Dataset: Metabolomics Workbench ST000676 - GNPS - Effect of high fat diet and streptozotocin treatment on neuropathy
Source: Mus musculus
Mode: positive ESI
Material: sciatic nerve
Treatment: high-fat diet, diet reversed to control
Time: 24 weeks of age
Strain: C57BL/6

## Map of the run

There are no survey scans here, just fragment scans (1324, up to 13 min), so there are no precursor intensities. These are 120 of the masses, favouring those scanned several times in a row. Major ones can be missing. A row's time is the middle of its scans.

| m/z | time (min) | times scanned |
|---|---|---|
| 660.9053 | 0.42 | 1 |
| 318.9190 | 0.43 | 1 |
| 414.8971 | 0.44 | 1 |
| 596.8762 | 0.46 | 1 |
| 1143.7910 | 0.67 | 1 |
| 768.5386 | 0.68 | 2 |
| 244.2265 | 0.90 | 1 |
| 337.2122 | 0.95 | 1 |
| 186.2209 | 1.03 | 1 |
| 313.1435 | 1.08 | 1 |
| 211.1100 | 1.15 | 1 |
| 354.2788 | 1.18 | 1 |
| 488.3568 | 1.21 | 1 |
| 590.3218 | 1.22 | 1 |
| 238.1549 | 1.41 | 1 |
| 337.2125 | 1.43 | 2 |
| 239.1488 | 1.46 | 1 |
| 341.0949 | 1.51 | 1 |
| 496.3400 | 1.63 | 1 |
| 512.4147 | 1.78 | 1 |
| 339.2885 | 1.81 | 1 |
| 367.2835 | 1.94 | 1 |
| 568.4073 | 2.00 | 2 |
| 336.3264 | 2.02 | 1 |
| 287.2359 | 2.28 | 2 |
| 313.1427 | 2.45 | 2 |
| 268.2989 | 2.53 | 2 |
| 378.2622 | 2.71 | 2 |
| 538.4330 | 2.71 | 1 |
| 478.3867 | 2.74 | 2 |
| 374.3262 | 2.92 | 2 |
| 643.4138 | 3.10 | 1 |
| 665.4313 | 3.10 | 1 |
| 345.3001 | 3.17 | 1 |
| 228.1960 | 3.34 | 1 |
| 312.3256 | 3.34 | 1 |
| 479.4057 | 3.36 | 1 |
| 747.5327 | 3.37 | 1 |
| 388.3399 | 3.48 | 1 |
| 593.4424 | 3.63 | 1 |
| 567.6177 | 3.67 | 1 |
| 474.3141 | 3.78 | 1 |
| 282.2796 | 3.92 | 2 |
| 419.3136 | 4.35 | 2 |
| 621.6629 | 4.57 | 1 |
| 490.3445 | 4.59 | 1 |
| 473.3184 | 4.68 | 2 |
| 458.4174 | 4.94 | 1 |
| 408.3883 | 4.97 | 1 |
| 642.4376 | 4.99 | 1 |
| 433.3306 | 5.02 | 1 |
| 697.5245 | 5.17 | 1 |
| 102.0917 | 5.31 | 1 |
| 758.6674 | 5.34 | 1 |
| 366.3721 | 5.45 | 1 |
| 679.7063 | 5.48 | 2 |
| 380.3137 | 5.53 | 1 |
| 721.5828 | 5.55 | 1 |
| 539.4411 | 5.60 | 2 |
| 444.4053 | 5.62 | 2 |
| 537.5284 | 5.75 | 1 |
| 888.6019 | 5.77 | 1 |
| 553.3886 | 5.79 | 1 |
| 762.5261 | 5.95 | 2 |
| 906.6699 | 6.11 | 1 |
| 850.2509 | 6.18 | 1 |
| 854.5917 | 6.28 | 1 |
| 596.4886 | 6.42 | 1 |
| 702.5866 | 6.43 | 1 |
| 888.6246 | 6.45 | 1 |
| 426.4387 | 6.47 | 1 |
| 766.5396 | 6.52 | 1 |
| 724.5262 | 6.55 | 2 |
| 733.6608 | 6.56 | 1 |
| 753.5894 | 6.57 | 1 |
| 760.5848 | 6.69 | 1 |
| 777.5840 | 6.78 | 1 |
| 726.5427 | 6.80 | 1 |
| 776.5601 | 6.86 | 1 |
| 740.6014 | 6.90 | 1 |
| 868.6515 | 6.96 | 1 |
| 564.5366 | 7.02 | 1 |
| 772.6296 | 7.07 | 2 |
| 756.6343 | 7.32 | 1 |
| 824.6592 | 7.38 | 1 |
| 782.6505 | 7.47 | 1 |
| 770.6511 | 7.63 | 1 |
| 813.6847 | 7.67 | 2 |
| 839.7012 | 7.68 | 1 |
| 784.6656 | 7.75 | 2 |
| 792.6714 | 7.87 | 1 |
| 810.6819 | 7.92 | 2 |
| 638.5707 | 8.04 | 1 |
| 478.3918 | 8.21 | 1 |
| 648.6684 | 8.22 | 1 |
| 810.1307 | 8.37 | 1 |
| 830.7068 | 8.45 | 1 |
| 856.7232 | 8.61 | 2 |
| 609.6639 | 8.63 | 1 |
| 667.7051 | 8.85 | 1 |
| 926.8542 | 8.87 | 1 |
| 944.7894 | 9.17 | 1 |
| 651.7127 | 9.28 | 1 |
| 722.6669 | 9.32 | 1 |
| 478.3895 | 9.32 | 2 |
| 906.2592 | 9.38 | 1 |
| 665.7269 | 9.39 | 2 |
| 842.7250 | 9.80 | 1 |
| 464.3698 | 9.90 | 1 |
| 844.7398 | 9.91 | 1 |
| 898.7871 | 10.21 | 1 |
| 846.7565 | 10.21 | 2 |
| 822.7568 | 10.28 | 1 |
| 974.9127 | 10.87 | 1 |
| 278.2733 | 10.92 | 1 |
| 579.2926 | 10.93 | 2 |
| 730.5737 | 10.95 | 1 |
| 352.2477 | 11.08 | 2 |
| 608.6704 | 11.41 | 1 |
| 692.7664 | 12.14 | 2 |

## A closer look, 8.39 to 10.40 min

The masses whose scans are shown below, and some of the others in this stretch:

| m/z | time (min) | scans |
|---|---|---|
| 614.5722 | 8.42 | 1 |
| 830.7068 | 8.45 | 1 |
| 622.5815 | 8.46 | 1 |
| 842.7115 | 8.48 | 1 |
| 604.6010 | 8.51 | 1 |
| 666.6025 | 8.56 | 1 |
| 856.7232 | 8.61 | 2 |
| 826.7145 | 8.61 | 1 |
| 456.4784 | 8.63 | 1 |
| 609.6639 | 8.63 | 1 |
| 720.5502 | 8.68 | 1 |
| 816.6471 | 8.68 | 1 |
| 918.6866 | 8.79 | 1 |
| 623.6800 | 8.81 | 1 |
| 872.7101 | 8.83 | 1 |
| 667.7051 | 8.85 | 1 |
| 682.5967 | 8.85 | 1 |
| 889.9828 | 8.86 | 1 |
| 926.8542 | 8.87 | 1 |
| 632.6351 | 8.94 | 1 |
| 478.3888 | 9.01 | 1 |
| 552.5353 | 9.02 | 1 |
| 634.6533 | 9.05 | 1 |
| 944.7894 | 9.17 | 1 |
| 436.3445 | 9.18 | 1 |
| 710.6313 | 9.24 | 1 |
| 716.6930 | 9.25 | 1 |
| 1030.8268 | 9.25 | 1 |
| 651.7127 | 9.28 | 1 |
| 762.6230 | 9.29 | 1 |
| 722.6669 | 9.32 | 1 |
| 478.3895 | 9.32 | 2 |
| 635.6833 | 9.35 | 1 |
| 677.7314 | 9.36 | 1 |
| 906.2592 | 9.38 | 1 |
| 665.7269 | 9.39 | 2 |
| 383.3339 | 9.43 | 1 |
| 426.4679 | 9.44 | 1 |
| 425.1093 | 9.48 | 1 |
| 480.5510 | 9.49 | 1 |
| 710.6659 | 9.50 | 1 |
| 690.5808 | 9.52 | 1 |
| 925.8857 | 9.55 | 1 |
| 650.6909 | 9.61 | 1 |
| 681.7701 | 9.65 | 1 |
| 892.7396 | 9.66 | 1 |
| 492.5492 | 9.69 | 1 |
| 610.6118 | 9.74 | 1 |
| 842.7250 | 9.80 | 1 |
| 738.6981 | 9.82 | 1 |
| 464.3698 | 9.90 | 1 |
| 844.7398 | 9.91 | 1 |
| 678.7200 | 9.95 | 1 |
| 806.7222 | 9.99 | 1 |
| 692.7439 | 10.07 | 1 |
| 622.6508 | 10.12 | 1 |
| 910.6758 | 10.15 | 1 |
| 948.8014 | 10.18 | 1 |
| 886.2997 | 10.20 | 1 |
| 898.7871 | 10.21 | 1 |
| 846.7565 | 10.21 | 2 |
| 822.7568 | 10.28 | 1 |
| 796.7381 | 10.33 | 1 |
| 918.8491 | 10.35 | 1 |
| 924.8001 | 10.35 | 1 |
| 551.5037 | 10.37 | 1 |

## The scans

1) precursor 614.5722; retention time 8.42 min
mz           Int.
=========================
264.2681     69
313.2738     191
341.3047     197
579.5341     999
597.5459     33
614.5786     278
Likely formula C37H72O5 ([M+NH4]+, ion C37H76NO5+). (p = 0.96).
Assigned peaks:
  579.5341 = C37H71O4+
  341.3047 = C21H41O3+
  313.2738 = C19H37O3+
  264.2681 = C18H34N+

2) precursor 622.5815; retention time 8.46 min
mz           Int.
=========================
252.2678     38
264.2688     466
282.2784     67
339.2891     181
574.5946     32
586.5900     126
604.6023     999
The ion is C39H76NO4+. Much of the strong signal is not assigned to this ion.

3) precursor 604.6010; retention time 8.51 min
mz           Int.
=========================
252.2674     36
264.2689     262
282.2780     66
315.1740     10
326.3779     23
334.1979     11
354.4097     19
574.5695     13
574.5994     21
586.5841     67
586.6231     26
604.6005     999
The ion is C40H78NO2+. (p = 1.00). Class: Sphingolipids.
Assigned peaks:
  604.6005 = C40H78NO2+ precursor
  354.4097 = C24H52N+
  326.3779 = C22H48N+
  282.2780 = C18H36NO+
  264.2689 = C18H34N+
  252.2674 = C17H34N+

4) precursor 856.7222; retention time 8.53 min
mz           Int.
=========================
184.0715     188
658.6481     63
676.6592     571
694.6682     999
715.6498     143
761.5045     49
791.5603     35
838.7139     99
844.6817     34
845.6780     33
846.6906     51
Lipid HexCer 44:0;O4 (C50H99NO10, [M+H-H2O]+); chains and positions are not fixed. (p = 0.96).
Assigned peaks:
  838.7139 = C50H96NO8+
  694.6682 = C44H88NO4+
  676.6592 = C44H86NO3+
  658.6481 = C44H84NO2+

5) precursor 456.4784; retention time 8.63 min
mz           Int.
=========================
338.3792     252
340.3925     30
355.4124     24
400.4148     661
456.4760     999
The ion is C29H62NO2+. (p = 0.97).
Assigned peaks:
  456.4760 = C29H62NO2+ precursor
  400.4148 = C25H54NO2+
  340.3925 = C23H50N+
  338.3792 = C23H48N+

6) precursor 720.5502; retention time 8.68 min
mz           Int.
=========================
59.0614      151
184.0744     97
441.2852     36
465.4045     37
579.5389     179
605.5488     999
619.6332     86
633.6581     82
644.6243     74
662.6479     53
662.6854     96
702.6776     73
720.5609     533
Best ion formula, uncertain: C39H79NO8P+. (p = 0.75)

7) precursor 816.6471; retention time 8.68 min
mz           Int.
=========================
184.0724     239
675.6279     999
The ion is best explained as C46H91NO8P+.
Assigned peaks:
  675.6279 = C44H83O4+
  184.0724 = C5H15NO4P+

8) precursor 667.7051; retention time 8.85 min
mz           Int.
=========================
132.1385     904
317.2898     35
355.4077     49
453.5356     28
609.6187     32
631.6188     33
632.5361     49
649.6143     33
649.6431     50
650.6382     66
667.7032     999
Best ion formula, uncertain: C43H91N2O2+. A better scan would help confirm this. (p = 0.68).
Assigned peaks:
  667.7032 = C43H91N2O2+ precursor
  132.1385 = C7H18NO+
Structure candidates for C43H90N2O2 [M+H]+, most likely first:
  avridine, CCCCCCCCCCCCCCCCCCN(CCCCCCCCCCCCCCCCCC)CCCN(CCO)CCO 0.29
  not listed 0.71

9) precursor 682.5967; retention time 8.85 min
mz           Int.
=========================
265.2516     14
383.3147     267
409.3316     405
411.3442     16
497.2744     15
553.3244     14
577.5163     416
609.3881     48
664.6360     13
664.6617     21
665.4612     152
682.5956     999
Likely formula C41H76O6 ([M+NH4]+, ion C41H80NO6+). (p = 0.98).
Assigned peaks:
  682.5956 = C41H80NO6+ precursor
  577.5163 = C37H69O4+
  409.3316 = C25H45O4+
  383.3147 = C23H43O4+

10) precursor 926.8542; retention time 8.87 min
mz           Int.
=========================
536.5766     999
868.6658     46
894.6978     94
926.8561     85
Best ion formula, uncertain: C60H112NO5+. (p = 0.68).
Assigned peaks:
  926.8561 = C60H112NO5+ precursor
  536.5766 = C36H74NO+

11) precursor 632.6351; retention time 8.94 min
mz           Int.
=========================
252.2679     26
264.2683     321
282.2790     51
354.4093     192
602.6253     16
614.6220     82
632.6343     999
Fragments are those of a ceramide. Mass fits Cer 18:1;O2/24:0, C42H83NO3, as [M+H-H2O]+.
Assigned peaks:
  632.6343 = C42H82NO2+ precursor
  614.6220 = C42H80NO+
  602.6253 = C41H80NO+
  354.4093 = C24H52N+
  282.2790 = C18H36NO+
  264.2683 = C18H34N+
  252.2679 = C17H34N+

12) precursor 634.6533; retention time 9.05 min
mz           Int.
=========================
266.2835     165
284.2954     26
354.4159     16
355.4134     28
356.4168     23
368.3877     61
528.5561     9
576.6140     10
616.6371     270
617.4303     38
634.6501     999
The ion is C42H84NO2+. (p = 1.00).
Assigned peaks:
  634.6501 = C42H84NO2+ precursor
  616.6371 = C42H82NO+
  368.3877 = C24H50NO+
  284.2954 = C18H38NO+
  266.2835 = C18H36N+

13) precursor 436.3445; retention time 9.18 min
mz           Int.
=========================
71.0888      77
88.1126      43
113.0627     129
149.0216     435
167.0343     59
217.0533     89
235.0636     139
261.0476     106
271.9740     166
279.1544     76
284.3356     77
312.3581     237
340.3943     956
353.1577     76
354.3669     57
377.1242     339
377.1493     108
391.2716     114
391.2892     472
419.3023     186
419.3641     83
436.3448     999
Best ion formula, uncertain: C26H46NO4+. A better scan would help confirm this.

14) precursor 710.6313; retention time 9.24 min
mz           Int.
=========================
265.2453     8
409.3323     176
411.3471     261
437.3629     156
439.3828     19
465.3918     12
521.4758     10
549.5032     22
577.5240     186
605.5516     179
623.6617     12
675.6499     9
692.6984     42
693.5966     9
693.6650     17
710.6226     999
The ion is C43H84NO6+. (p = 1.00). Class: Glycerolipids.
Assigned peaks:
  710.6226 = C43H84NO6+ precursor
  605.5516 = C39H73O4+
  577.5240 = C40H67NO+•
  465.3918 = C29H53O4+
  437.3629 = C27H49O4+
  411.3471 = C25H47O4+
  409.3323 = C25H45O4+

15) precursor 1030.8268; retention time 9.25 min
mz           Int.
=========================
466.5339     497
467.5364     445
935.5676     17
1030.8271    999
Likely formula C60H113NO10 ([M+Na]+, ion C60H113NNaO10+). (p = 0.91). Class: Sphingolipids. This ion alone may not settle the call.
Assigned peaks:
  1030.8271 = C60H113NNaO10+ precursor
  466.5339 = C32H68N+

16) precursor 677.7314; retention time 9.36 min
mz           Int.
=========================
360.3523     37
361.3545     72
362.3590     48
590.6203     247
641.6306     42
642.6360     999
Reads as inorganic or metal-containing ion. (p = 0.80)

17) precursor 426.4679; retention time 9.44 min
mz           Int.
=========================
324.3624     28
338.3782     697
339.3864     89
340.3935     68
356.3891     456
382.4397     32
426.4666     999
The ion is C28H60NO+. (p = 0.98).
Assigned peaks:
  426.4666 = C28H60NO+ precursor
  382.4397 = C26H56N+
  356.3891 = C23H50NO+
  340.3935 = C23H50N+
  338.3782 = C23H48N+
  324.3624 = C22H46N+

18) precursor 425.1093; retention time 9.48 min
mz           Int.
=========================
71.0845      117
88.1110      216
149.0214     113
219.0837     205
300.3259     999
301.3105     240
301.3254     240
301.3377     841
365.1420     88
Low-mass fragments fit 88.1110 C5H14N+, 71.0845 C5H11+.

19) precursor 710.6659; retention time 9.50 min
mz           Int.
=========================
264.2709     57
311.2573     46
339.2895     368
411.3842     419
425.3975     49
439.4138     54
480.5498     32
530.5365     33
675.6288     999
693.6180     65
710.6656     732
Level 3: DG 18:1_23:0 | C44H84O5 | [M+NH4]+.
Assigned peaks:
  710.6656 = C44H88NO5+ precursor
  675.6288 = C44H83O4+
  439.4138 = C28H55O3+
  425.3975 = C27H53O3+
  411.3842 = C26H51O3+
  339.2895 = C21H39O3+
  311.2573 = C19H35O3+

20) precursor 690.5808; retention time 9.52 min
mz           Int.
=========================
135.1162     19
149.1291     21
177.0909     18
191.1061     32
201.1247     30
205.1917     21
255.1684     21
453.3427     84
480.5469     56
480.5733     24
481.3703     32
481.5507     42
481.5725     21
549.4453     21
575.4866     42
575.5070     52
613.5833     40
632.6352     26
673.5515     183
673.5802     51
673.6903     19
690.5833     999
Formula candidates: C41H76N3O5+ 0.12. Neutral losses: NH3 to 673.5515. Low-mass fragments fit 135.1162 C10H15+.

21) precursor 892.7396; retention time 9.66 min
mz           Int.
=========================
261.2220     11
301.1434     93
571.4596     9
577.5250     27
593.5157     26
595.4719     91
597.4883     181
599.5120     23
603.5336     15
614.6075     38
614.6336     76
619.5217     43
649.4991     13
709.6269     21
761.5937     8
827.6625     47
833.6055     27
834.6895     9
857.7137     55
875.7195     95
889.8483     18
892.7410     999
The ion is C57H98NO6+. (p = 0.96). Class: Glycerolipids.
Assigned peaks:
  892.7410 = C57H98NO6+ precursor
  834.6895 = C54H92NO5+
  614.6075 = C38H80NO4+
  603.5336 = C39H71O4+
  597.4883 = C39H65O4+
  595.4719 = C39H63O4+
  301.1434 = C18H21O4+
  261.2220 = C18H29O+

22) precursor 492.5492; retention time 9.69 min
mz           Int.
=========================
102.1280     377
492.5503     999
The ion is C34H70N+. (p = 0.98).
Assigned peaks:
  492.5503 = C34H70N+ precursor
  102.1280 = C6H16N+

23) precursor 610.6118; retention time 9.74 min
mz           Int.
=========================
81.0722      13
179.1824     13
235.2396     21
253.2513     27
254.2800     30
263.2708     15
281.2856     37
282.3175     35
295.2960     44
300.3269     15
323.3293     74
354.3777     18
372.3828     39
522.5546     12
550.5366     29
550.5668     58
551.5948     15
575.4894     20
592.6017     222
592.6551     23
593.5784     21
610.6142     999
Probably Cer 39:0;O2, C39H79NO3, as [M+H]+. A better scan would help confirm this. (p = 0.71).
Assigned peaks:
  610.6142 = C39H80NO3+ precursor
  592.6017 = C39H78NO2+
  372.3828 = C23H50NO2+
  323.3293 = C22H43O+
  300.3269 = C19H42NO+
  253.2513 = C17H33O+

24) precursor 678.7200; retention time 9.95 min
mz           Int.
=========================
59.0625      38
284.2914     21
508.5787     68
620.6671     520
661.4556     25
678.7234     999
Reads as inorganic or metal-containing ion. (p = 0.80)

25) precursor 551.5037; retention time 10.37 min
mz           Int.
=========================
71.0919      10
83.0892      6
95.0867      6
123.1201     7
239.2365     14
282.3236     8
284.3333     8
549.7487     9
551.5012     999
The ion is C35H67O4+.

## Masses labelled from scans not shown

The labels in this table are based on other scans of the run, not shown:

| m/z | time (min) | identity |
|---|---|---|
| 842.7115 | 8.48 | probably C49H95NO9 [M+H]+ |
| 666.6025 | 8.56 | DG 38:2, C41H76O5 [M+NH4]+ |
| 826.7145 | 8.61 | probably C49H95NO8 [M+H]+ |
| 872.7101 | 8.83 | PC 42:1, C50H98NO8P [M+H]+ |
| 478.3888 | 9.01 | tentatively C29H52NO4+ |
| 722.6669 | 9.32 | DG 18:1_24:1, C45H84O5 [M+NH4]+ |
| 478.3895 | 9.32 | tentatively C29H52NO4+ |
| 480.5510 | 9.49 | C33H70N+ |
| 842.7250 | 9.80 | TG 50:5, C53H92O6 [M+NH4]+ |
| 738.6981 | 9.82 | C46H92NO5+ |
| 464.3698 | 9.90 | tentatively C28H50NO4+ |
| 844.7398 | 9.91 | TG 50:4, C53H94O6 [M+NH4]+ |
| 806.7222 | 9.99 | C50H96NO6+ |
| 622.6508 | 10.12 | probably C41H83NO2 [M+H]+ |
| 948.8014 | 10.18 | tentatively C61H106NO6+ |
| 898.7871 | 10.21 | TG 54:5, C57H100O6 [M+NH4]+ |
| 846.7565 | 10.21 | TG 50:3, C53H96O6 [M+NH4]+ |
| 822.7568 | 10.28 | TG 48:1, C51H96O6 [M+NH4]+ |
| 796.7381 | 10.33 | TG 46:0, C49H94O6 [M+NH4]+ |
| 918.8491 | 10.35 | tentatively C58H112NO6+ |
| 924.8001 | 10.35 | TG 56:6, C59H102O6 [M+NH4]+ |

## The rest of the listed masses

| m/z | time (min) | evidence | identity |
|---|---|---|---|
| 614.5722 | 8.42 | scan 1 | probably C37H72O5 [M+NH4]+ |
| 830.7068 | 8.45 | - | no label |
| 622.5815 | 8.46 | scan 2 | probably C39H76NO4+ (the spectrum may be mixed) |
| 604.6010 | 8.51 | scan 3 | C40H78NO2+ |
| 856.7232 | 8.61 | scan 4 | HexCer 44:0;O4, C50H99NO10 [M+H-H2O]+ |
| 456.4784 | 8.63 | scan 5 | C29H62NO2+ |
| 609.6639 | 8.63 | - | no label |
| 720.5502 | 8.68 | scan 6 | tentatively C39H79NO8P+ |
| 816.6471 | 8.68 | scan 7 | C46H91NO8P+ |
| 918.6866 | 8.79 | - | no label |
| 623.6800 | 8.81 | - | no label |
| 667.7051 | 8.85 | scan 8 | tentatively C43H91N2O2+ |
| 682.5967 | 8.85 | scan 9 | probably C41H76O6 [M+NH4]+ |
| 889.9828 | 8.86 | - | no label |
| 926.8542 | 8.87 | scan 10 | tentatively C60H112NO5+ |
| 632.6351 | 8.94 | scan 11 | Cer 18:1;O2/24:0, C42H83NO3 [M+H-H2O]+ |
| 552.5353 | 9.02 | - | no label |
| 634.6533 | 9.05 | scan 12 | C42H84NO2+ |
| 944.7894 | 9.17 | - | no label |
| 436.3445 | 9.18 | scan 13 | tentatively C26H46NO4+ |
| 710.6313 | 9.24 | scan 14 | C43H84NO6+ |
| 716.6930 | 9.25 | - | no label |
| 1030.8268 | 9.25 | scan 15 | probably C60H113NO10 [M+Na]+ |
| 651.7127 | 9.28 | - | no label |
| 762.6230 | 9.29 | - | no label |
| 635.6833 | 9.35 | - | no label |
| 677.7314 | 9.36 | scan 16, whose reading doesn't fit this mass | no label |
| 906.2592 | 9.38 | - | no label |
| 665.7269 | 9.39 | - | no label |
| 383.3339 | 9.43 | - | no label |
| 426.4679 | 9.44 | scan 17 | C28H60NO+ |
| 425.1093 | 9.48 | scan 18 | no label |
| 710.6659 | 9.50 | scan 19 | DG 18:1_23:0, C44H84O5 [M+NH4]+ |
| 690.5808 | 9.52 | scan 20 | no label |
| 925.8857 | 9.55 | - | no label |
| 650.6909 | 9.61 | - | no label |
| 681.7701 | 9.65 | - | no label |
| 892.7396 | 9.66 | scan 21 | C57H98NO6+ |
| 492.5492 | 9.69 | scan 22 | C34H70N+ |
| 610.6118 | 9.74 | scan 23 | likely Cer 39:0;O2, C39H79NO3 [M+H]+ |
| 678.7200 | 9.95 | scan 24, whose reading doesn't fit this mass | no label |
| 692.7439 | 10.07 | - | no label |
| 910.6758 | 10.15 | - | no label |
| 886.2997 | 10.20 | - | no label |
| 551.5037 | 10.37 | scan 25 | probably C35H67O4+ |